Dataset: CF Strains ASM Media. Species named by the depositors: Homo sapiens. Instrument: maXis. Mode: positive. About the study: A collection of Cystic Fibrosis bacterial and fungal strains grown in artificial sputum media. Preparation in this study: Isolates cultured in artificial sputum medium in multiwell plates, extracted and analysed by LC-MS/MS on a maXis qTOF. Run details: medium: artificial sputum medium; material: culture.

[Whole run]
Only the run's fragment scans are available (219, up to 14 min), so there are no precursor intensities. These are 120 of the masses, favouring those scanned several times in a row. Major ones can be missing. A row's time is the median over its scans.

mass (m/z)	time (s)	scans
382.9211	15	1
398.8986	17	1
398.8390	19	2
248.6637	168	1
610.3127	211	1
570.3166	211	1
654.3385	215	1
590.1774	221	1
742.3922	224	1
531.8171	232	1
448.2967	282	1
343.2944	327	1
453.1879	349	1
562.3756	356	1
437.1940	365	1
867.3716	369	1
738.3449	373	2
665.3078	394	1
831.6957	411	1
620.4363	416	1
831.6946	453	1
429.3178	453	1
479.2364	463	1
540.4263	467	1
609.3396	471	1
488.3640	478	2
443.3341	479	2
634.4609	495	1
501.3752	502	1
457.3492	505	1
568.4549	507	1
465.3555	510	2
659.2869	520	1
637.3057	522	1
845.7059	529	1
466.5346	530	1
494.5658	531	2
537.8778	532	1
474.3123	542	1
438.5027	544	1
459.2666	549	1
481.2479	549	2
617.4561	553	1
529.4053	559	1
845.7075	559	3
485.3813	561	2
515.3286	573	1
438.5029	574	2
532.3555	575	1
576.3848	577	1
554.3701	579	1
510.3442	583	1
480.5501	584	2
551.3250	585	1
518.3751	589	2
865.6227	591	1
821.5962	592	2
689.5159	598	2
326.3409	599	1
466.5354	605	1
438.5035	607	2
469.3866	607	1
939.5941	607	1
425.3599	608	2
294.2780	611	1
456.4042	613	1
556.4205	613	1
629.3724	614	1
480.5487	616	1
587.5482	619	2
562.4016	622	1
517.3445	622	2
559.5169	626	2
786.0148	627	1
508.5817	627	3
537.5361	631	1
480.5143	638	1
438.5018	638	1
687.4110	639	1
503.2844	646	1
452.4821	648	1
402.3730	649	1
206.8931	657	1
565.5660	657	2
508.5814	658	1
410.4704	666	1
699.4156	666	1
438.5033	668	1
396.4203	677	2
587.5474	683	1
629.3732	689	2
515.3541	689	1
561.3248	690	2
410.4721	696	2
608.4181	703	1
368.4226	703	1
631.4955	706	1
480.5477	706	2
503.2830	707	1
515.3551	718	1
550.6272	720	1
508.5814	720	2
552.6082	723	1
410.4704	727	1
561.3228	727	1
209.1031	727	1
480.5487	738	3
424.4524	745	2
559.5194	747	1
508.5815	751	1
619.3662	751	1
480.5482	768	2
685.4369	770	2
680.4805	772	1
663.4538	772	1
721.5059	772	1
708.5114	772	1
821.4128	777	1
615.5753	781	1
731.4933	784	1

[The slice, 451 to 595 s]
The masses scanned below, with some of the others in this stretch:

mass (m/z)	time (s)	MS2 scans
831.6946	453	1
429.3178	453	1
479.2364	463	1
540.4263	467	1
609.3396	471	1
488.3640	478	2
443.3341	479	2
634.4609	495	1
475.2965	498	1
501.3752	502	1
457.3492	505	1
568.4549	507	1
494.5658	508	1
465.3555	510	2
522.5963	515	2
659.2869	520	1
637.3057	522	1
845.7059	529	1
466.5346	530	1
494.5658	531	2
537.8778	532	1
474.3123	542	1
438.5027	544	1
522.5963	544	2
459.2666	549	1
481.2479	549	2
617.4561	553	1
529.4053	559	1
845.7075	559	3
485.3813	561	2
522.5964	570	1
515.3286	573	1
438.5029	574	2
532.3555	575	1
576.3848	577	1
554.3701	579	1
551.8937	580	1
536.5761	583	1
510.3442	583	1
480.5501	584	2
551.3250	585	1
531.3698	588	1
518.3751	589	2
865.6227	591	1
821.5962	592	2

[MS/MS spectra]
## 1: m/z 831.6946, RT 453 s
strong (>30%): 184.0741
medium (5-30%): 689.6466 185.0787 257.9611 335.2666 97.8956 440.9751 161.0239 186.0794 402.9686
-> Best ion formula, uncertain: C47H96N2O7P+. (p = 0.74). Class: Glycerophospholipids.
Annotated peaks: m/z 161.0239 C9H5O3+; m/z 184.0741 C5H15NO4P+

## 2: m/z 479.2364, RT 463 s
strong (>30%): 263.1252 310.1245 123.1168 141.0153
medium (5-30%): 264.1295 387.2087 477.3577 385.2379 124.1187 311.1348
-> C22H36N2NaO8+; most likely C22H36N2O8 as [M+Na]+. No structure assigned. This scan alone may not settle the call. (p = 0.86).
Annotated peaks: m/z 123.1168 C9H15+; m/z 310.1245 C13H21NNaO6+; m/z 387.2087 C16H32N2NaO7+ loss of C6H4O

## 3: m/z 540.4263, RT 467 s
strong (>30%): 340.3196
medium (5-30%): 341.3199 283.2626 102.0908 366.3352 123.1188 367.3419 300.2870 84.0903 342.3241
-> Best ion formula, uncertain: C31H58NO6+. (p = 0.69).
Annotated peaks: m/z 102.0908 C5H12NO+; m/z 283.2626 C18H35O2+; m/z 340.3196 C21H42NO2+; m/z 366.3352 C23H44NO2+

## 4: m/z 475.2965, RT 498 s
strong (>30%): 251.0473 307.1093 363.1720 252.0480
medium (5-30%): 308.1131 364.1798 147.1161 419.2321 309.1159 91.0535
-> Tentatively bis(2,4-ditert-butylphenyl) hydrogen phosphate, CC(C)(C)c1ccc(OP(=O)(O)Oc2ccc(C(C)(C)C)cc2C(C)(C)C)c(C(C)(C)C)c1 (C28H43O4P, [M+H]+). (p = 0.67). Class: Organic phosphoric acids and derivatives.
Ranked candidates for C28H43O4P [M+H]+: bis(2,4-ditert-butylphenyl) hydrogen phosphate, CC(C)(C)c1ccc(OP(=O)(O)Oc2ccc(C(C)(C)C)cc2C(C)(C)C)c(C(C)(C)C)c1 0.67; something else 0.33
Annotated peaks: m/z 91.0535 C7H7+; m/z 147.1161 C11H15+; m/z 307.1093 C16H20O4P+; m/z 363.1720 C20H28O4P+; m/z 419.2321 C24H36O4P+ loss of C4H8

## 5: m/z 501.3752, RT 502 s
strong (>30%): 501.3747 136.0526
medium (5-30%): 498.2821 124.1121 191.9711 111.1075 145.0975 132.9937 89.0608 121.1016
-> By mass alone: 124.1121 C8H14N+, 121.1016 C9H13+, 89.0608 C4H9O2+. Often a marker: 89.0608 (polyethylene glycol unit); isomers are possible.

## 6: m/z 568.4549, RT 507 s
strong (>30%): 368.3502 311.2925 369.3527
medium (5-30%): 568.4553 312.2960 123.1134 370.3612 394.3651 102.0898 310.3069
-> Best ion formula, uncertain: C33H62NO6+. This scan alone may not settle the call. (p = 0.73).
Ranked candidates for C33H61NO6 [M+H]+: CCCCCCCCCCCCCCCCCC(=O)OCCN1C(C)(C)CC(OC(=O)CCC(=O)O)CC1(C)C (in silico) 0.13; something else 0.87
Annotated peaks: m/z 311.2925 C20H39O2+; m/z 368.3502 C23H46NO2+; m/z 394.3651 C25H48NO2+; m/z 568.4553 C33H62NO6+ (precursor)

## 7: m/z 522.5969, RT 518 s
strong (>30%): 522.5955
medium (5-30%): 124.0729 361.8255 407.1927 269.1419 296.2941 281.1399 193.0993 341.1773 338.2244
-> Best ion formula, uncertain: C36H76N+.

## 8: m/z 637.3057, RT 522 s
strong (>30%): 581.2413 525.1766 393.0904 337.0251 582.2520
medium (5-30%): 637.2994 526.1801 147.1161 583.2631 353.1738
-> Losses from the precursor: C4H8 to 581.2413. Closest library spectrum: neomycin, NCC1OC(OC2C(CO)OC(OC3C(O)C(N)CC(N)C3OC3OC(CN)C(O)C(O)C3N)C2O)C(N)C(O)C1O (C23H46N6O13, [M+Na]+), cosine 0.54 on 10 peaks; too weak to name it.

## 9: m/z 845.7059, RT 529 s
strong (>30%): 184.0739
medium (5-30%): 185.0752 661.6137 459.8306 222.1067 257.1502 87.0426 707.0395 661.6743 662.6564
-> A weak lead: PC O-40:2, C48H94NO7P, [M+NH4]+. This scan alone may not settle the call. (p = 0.68).
Annotated peaks: m/z 184.0739 C5H15NO4P+; m/z 662.6564 C47H84N+

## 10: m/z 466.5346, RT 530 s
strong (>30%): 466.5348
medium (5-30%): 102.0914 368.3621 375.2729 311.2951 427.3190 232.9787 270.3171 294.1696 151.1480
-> Best ion formula, uncertain: C32H68N+. Much of the strong signal is not assigned to this ion.

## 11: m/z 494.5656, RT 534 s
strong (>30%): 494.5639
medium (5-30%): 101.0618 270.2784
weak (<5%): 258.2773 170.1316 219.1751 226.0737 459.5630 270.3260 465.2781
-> Best ion formula, uncertain: C34H72N+. This scan alone may not settle the call.

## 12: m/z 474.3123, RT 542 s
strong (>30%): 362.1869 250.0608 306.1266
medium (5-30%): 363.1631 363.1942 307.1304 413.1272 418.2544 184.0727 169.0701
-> Best ion formula, uncertain: C28H45NO3P+. (p = 0.71). Class: Benzene and substituted derivatives. This scan alone may not settle the call.
Ranked candidates for C28H44NO3P [M+H]+: CC(C)(C)c1ccc(OP(N)(=O)Oc2ccc(C(C)(C)C)cc2C(C)(C)C)c(C(C)(C)C)c1 (in silico) 0.11; something else 0.89
Annotated peaks: m/z 250.0608 C12H13NO3P+; m/z 306.1266 C16H21NO3P+; m/z 362.1869 C20H29NO3P+

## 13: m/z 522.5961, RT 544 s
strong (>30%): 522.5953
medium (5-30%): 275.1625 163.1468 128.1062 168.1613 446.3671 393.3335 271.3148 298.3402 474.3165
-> Best ion formula, uncertain: C36H76N+. This scan alone may not settle the call.

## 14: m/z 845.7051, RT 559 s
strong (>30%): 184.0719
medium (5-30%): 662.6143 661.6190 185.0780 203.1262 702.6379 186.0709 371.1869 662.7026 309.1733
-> A weak lead: PC O-40:2, C48H94NO7P, [M+NH4]+. This scan alone may not settle the call. (p = 0.68).
Annotated peaks: m/z 184.0719 C5H15NO4P+; m/z 203.1262 C10H19O4+; m/z 661.6190 C42H81N2O3+; m/z 702.6379 C45H84NO4+

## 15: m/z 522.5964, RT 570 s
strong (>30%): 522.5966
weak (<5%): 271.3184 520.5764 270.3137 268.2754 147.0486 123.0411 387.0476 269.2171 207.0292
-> Best ion formula, uncertain: C36H76N+.

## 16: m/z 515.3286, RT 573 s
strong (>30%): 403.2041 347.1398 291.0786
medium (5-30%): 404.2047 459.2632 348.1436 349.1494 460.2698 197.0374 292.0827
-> C31H48O4P+; most likely C31H47O4P as [M+H]+. No structure assigned. (p = 0.86).
Ranked candidates for C31H47O4P [M+H]+: CC(=O)CP(=O)(Oc1ccc(C(C)(C)C)cc1C(C)(C)C)Oc1ccc(C(C)(C)C)cc1C(C)(C)C (in silico) 0.06; CC(C)(C)c1cc2c(c(C(C)(C)C)c1)OP(=O)(O)Oc1c(cc(C(C)(C)C)cc1C(C)(C)C)CCC2 0.06; something else 0.88
Annotated peaks: m/z 291.0786 C15H16O4P+; m/z 347.1398 C19H24O4P+; m/z 403.2041 C23H32O4P+; m/z 459.2632 C27H40O4P+ loss of C4H8

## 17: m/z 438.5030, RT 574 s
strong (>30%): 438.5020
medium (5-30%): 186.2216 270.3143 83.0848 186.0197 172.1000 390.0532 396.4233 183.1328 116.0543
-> Best ion formula, uncertain: C30H64N+. Much of the strong signal is not assigned to this ion.

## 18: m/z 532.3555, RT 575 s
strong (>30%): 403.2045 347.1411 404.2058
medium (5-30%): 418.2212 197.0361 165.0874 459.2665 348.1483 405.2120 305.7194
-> Appears at about the same time as scan 16, and the two masses fit one molecule, C31H47O4P, as [M+H]+ there and [M+NH4]+ here. From this scan alone: Best ion formula, uncertain: C33H46N3O3+. This scan alone may not settle the call.

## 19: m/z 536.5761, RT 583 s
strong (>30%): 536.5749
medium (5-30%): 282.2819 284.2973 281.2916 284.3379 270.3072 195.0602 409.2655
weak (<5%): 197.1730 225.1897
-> Best ion formula, uncertain: C36H74NO+.

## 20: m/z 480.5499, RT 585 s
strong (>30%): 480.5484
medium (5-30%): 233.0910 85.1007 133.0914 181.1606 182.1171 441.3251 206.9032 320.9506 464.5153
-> Best ion formula, uncertain: C33H70N+. This scan alone may not settle the call.

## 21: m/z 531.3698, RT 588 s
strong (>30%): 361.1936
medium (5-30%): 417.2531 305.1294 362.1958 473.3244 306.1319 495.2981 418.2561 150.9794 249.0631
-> Best ion formula, uncertain: C32H51O6+. Much of the strong signal is not assigned to this ion.

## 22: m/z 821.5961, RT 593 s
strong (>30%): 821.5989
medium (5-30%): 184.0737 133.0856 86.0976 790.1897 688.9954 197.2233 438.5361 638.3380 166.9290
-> By mass alone: 86.0976 C5H12N+.

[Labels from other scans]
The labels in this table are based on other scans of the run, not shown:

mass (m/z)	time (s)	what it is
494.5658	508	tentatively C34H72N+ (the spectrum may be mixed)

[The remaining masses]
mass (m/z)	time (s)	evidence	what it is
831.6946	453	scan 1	tentatively C47H96N2O7P+
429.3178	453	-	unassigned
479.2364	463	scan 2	probably C22H36N2O8 [M+Na]+
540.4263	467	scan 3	tentatively C31H58NO6+
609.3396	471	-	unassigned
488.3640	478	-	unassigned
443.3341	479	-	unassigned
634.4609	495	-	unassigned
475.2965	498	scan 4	tentatively bis(2,4-ditert-butylphenyl) hydrogen phosphate, C28H43O4P [M+H]+, usually a lab contaminant
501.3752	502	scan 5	unassigned
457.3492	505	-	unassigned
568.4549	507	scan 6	tentatively C33H62NO6+
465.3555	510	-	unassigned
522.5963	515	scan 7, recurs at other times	tentatively C36H76N+ (perhaps background, or a peak's tail)
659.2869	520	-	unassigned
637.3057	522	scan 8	unassigned
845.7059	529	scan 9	tentatively PC O-40:2, C48H94NO7P [M+NH4]+
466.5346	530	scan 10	tentatively C32H68N+ (the spectrum may be mixed)
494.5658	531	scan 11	tentatively C34H72N+
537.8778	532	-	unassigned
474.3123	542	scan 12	tentatively C28H45NO3P+
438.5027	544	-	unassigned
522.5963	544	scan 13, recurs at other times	tentatively C36H76N+ (perhaps background, or a peak's tail)
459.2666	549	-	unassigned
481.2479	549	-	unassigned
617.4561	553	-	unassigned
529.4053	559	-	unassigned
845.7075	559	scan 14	tentatively PC O-40:2, C48H94NO7P [M+NH4]+
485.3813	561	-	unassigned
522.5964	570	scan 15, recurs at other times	tentatively C36H76N+ (perhaps background, or a peak's tail)
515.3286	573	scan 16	probably C31H47O4P [M+H]+
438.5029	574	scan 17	tentatively C30H64N+ (the spectrum may be mixed)
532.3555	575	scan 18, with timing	tentatively C33H46N3O3+, though it may just be [M+NH4]+ of the molecule that gives 515.3286 (C31H47O4P)
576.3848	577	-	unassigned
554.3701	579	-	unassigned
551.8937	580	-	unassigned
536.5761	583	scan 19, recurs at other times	tentatively C36H74NO+ (perhaps background, or a peak's tail)
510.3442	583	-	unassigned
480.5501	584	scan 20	tentatively C33H70N+
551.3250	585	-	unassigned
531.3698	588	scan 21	tentatively C32H51O6+ (the spectrum may be mixed)
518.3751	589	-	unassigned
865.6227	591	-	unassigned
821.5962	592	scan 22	unassigned